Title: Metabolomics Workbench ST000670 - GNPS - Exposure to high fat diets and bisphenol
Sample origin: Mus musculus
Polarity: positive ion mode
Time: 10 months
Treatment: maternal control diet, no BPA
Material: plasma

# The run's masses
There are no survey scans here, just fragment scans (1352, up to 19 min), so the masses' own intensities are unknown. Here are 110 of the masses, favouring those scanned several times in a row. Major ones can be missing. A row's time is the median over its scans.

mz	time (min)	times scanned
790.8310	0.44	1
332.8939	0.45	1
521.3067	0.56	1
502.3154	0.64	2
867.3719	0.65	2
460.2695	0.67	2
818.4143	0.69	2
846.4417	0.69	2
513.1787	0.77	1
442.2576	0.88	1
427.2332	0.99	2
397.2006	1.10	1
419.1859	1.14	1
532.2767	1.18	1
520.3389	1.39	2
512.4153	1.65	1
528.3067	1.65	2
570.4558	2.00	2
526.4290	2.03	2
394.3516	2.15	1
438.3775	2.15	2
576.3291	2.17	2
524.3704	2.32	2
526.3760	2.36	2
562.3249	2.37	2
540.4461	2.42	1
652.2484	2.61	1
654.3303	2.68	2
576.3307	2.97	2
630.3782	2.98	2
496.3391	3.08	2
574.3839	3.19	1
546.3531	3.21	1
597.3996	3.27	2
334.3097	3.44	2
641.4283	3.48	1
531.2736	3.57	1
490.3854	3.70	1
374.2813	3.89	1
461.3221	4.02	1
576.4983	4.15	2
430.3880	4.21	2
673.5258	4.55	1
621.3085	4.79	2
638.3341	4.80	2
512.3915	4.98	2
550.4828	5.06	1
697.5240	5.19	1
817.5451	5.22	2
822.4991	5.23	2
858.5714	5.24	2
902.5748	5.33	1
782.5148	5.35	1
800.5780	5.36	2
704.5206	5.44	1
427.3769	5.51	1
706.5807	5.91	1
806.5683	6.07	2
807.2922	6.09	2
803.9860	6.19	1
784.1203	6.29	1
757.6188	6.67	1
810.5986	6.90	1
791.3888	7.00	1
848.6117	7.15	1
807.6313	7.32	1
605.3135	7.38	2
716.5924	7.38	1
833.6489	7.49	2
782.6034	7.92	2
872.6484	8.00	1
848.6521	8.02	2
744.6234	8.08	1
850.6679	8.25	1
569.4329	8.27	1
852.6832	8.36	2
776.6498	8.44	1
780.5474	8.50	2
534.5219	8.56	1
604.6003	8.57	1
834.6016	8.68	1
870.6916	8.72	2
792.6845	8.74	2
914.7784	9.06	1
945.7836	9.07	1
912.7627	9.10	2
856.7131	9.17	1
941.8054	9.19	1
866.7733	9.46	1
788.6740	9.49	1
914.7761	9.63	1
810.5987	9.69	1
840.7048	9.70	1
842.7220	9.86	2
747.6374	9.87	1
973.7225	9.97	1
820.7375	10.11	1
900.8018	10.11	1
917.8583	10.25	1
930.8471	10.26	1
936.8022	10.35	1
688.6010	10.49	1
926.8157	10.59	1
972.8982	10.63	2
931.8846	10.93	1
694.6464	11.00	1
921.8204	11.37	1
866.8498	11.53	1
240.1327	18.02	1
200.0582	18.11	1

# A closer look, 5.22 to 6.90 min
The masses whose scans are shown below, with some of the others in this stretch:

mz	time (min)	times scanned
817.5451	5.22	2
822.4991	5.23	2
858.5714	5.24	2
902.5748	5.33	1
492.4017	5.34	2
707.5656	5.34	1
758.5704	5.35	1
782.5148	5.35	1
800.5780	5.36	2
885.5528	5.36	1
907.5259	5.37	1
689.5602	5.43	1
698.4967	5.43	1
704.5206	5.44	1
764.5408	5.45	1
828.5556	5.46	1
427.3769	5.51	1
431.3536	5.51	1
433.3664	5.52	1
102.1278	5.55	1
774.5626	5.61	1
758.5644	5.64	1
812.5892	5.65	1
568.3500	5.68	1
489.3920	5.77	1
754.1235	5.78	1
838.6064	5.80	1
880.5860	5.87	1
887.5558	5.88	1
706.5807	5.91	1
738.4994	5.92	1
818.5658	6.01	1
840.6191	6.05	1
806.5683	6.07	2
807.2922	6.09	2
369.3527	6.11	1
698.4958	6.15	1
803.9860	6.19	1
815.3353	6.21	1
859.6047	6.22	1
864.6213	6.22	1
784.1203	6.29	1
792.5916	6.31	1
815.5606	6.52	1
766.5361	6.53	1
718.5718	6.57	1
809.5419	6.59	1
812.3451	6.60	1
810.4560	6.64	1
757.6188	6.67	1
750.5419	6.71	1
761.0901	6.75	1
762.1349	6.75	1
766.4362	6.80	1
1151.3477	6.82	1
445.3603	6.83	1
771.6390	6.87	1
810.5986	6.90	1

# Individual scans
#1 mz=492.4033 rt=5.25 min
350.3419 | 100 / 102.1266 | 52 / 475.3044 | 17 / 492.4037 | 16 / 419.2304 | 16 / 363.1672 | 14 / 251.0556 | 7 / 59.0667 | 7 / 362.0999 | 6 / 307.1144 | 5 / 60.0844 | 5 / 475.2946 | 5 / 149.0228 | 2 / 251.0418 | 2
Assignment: Best ion formula, uncertain: C30H54NO4+. This scan alone may not settle the call. Estimated probability 0.61.
Peak formulas, by exact mass:
  350.3419 C23H44NO+ loss of C7H10O3
  492.4037 precursor

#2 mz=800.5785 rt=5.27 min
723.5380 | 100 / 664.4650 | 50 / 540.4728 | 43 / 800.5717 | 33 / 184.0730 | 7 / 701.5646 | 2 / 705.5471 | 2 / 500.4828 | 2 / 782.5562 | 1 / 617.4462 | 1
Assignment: Best ion formula, uncertain: C44H83NO9P+. This scan alone may not settle the call.

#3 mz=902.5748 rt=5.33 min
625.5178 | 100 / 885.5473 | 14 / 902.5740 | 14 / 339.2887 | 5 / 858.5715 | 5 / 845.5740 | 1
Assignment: Level 3: PI 38:5 | C47H81O13P | [M+NH4]+. Sum composition; the individual chains are not resolved.
Peak formulas, by exact mass:
  339.2887 C21H39O3+
  885.5473 C47H82O13P+ loss of NH3
  902.5740 precursor

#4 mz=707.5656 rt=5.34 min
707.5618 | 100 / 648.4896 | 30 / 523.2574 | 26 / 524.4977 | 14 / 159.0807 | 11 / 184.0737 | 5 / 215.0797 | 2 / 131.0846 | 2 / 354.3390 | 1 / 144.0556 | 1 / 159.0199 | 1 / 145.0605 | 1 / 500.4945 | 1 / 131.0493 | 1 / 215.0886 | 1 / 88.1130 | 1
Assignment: Likely siloxane background ion. This scan alone may not settle the call. Estimated probability 0.93.

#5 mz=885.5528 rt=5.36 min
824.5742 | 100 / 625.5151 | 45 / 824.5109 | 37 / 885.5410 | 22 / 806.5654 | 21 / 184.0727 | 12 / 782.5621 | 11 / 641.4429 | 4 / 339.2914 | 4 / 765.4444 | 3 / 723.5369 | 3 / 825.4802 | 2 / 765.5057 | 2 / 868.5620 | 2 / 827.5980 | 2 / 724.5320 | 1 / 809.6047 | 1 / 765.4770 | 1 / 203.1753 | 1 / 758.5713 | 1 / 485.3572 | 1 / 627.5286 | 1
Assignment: Elutes with scan 3, and together they fit one molecule, C47H81O13P, as [M+NH4]+ there and [M+H]+ here. That would make the ion C47H82O13P+.

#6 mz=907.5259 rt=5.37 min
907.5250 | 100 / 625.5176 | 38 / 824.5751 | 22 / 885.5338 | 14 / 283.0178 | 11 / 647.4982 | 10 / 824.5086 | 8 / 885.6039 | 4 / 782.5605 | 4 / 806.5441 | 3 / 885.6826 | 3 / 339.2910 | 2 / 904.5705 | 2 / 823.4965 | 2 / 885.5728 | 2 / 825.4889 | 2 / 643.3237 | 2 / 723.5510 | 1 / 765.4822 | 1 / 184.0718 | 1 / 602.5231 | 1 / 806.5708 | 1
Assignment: Elutes with scan 3, and the two masses fit one molecule, C47H81O13P, as [M+NH4]+ there and [M+Na]+ here. The ion is then C47H81NaO13P+.
Peak formulas, by exact mass:
  283.0178 C6H13NaO9P+
  339.2910 C21H39O3+
  907.5250 precursor

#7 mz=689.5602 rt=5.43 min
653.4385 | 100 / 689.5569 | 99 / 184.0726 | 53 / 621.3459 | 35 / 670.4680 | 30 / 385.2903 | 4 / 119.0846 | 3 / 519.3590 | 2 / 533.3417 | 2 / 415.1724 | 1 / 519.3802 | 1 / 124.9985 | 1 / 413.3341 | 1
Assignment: [M+H]+ of SM 33:1;O2, C38H77N2O6P (rule-based lipid annotation). Sum composition; the individual chains are not resolved.
Peak formulas, by exact mass:
  184.0726 C5H15NO4P+
  689.5569 precursor

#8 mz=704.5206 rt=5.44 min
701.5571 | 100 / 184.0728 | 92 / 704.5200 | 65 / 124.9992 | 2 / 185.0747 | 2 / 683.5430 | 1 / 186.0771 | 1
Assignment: PC 30:1, C38H74NO8P, [M+H]+; phosphatidylcholine by its class-specific fragments.
Peak formulas, by exact mass:
  184.0728 C5H15NO4P+
  704.5200 precursor

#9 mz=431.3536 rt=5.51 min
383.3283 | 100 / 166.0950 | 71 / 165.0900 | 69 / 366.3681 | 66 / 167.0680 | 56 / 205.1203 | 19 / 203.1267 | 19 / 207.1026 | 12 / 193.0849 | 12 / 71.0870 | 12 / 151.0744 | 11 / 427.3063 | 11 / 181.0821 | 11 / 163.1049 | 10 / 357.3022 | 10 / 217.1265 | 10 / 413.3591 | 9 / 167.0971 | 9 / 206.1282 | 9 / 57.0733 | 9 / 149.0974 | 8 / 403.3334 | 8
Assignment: Best ion formula, uncertain: C28H47O3+. This scan alone may not settle the call.

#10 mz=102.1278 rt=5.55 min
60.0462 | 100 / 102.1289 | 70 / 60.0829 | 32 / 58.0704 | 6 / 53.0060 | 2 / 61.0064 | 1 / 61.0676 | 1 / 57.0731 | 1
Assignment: Best ion formula, uncertain: C6H16N+. Much of the strong signal is not assigned to this ion.

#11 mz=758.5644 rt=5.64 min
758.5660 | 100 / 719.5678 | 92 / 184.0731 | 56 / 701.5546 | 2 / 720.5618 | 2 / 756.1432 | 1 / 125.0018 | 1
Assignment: Level 3: PC 34:2 | C42H80NO8P | [M+H]+. Only the total of carbons and double bonds is known.
Peak formulas, by exact mass:
  184.0731 C5H15NO4P+
  758.5660 precursor

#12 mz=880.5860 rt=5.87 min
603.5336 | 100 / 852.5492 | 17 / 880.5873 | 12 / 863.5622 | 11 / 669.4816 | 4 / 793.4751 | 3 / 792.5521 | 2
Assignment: [M+NH4]+ of PI 36:2, C45H83O13P (rule-based lipid annotation).
Peak formulas, by exact mass:
  603.5336 C39H71O4+
  863.5622 C45H84O13P+ loss of NH3
  880.5873 precursor

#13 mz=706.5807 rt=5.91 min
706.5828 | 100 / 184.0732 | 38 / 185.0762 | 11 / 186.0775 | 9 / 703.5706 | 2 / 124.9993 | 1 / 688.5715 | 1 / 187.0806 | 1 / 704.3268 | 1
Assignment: Candidate ion formulas, none certain: C38H81N3O6P+, score 0.13. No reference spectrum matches.

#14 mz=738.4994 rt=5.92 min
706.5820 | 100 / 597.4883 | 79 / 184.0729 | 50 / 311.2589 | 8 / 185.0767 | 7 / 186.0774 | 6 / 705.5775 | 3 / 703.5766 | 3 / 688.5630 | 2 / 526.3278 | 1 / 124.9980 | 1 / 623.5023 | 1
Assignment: Best ion formula, uncertain: C41H73NO8P+. Estimated probability 0.79. Class: Glycerophospholipids.
Peak formulas, by exact mass:
  184.0729 C5H15NO4P+
  311.2589 C19H35O3+
  597.4883 C39H65O4+ loss of C2H8NO4P

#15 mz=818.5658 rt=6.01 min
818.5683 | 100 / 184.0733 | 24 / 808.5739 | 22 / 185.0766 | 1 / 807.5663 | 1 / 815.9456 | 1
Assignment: Best ion formula, uncertain: C47H81NO8P+. Estimated probability 0.78.
Peak formulas, by exact mass:
  184.0733 C5H15NO4P+
  818.5683 precursor

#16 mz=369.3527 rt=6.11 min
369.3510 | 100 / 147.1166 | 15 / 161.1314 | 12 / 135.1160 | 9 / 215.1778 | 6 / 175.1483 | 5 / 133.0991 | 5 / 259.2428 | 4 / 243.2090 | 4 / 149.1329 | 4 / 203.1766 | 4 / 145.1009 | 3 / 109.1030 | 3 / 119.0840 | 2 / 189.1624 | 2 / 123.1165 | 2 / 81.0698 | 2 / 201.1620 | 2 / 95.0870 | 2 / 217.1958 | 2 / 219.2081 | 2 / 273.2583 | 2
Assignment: Composition C27H45+; not identified further. This scan alone may not settle the call. Estimated probability 0.98.
Peak formulas, by exact mass:
  81.0698 C6H9+
  123.1165 C9H15+
  135.1160 C10H15+
  145.1009 C11H13+
  147.1166 C11H15+
  149.1329 C11H17+
  175.1483 C13H19+ loss of C14H26
  217.1958 C16H25+ loss of C11H20
  259.2428 C19H31+ loss of C8H14
  273.2583 C20H33+ loss of C7H12
  369.3510 precursor

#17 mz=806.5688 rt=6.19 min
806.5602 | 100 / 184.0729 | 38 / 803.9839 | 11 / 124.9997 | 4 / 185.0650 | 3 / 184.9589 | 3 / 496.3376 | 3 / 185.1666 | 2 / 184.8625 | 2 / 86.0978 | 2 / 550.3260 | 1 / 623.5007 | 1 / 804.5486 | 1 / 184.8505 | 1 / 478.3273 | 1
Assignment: Lipid: PC 38:6 (C46H80NO8P, [M+H]+). Sum composition; the individual chains are not resolved.
Peak formulas, by exact mass:
  124.9997 C2H6O4P+
  184.0729 C5H15NO4P+
  496.3376 C24H51NO7P+
  806.5602 precursor

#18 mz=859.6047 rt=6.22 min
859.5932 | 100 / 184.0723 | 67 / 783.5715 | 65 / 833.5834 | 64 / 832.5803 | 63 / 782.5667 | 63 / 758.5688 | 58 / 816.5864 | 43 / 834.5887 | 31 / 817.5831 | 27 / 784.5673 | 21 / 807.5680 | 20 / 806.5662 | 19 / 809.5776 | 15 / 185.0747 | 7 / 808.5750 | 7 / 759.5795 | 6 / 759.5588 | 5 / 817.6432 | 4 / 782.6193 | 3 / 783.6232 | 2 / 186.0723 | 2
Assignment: A weak lead: PC 42:8, C50H84NO8P, [M+H]+. The selected precursor is its M+1 isotope peak. Estimated probability 0.55.

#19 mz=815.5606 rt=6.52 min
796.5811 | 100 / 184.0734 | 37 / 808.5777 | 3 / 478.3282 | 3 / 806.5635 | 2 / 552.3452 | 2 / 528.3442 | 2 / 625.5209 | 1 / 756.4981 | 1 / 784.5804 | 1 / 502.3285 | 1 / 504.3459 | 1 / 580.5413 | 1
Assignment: Best ion formula, uncertain: C44H81NO10P+. The selected precursor is its M+1 isotope peak.

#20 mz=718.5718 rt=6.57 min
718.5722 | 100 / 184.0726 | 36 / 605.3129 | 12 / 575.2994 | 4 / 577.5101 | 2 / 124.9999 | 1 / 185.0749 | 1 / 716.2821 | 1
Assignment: Level 3: PC O-32:1 | C40H80NO7P | [M+H]+. Only the total of carbons and double bonds is known.
Peak formulas, by exact mass:
  184.0726 C5H15NO4P+
  718.5722 precursor

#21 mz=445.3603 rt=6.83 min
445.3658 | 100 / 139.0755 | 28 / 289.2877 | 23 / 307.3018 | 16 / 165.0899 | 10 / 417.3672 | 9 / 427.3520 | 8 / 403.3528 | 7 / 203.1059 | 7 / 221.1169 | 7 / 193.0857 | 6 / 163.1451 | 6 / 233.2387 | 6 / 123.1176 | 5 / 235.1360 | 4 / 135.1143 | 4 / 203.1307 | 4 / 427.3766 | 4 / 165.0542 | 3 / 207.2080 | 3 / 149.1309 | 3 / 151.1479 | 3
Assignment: Neutral losses: H2O to 427.3520, CO to 417.3672. By mass alone: 151.1479 C11H19+, 123.1176 C9H15+. No formula scored well. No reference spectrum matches.

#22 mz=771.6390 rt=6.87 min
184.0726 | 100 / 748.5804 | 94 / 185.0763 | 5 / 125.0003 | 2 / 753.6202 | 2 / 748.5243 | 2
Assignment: Lipid: SM 39:2;O2 (C44H87N2O6P, [M+H]+). Only the total of carbons and double bonds is known.
Peak formulas, by exact mass:
  184.0726 C5H15NO4P+

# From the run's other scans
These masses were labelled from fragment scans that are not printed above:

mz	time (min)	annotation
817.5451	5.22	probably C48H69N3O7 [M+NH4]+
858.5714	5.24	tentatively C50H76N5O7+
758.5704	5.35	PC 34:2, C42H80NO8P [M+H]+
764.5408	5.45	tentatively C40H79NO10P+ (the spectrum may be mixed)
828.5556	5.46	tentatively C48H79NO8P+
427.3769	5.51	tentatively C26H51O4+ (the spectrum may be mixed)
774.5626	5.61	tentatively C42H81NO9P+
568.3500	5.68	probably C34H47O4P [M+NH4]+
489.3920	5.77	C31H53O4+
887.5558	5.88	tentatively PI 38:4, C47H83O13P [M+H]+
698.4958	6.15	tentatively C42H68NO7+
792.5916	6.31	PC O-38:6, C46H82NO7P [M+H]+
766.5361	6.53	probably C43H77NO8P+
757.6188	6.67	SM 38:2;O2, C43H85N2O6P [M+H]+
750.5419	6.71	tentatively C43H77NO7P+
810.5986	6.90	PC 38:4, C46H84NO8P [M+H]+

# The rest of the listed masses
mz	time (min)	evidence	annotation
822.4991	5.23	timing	probably [M+Na]+ of the molecule that gives 817.5451 (C48H69N3O7)
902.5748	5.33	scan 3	PI 38:5, C47H81O13P [M+NH4]+
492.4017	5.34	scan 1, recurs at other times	tentatively C30H54NO4+ (perhaps background, or a peak's tail)
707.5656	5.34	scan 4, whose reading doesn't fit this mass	unlabelled
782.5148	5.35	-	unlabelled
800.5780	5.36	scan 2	tentatively C44H83NO9P+
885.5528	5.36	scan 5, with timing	probably [M+H]+ of the molecule that gives 902.5748 (PI 38:5)
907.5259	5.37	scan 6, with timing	probably [M+Na]+ of the molecule that gives 902.5748 (PI 38:5)
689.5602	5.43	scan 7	SM 33:1;O2, C38H77N2O6P [M+H]+
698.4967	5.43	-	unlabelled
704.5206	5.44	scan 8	PC 30:1, C38H74NO8P [M+H]+
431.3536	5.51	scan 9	tentatively C28H47O3+
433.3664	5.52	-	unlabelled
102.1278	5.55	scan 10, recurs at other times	tentatively C6H16N+ (the spectrum may be mixed) (perhaps background, or a peak's tail)
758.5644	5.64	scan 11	PC 34:2, C42H80NO8P [M+H]+
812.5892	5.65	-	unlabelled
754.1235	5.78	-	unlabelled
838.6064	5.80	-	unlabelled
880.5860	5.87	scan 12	PI 36:2, C45H83O13P [M+NH4]+
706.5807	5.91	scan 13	unlabelled
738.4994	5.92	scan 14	tentatively C41H73NO8P+
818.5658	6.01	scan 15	tentatively C47H81NO8P+
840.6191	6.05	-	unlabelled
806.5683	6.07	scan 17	PC 38:6, C46H80NO8P [M+H]+
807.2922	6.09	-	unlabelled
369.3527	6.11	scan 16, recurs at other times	probably C27H45+ (perhaps background, or a peak's tail)
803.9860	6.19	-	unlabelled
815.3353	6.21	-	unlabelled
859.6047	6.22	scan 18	perhaps an isotope peak of C50H85NO8P+
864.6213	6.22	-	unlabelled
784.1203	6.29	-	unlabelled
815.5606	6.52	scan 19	perhaps an isotope peak of C44H81NO10P+
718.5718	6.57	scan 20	PC O-32:1, C40H80NO7P [M+H]+
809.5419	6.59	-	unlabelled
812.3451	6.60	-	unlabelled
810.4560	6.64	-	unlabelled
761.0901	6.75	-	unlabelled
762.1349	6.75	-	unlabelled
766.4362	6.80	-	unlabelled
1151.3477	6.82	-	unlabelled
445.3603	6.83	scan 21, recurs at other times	unlabelled (perhaps background, or a peak's tail)
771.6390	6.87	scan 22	SM 39:2;O2, C44H87N2O6P [M+H]+

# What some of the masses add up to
- At 5.22 min, 2 masses probably come from one molecule, C48H69N3O7: 817.5451 [M+NH4]+ and 822.4991 [M+Na]+.
- At 5.33 min, 3 masses probably come from one molecule, PI 38:5 (C47H81O13P): 902.5748 [M+NH4]+, 885.5528 [M+H]+ and 907.5259 [M+Na]+.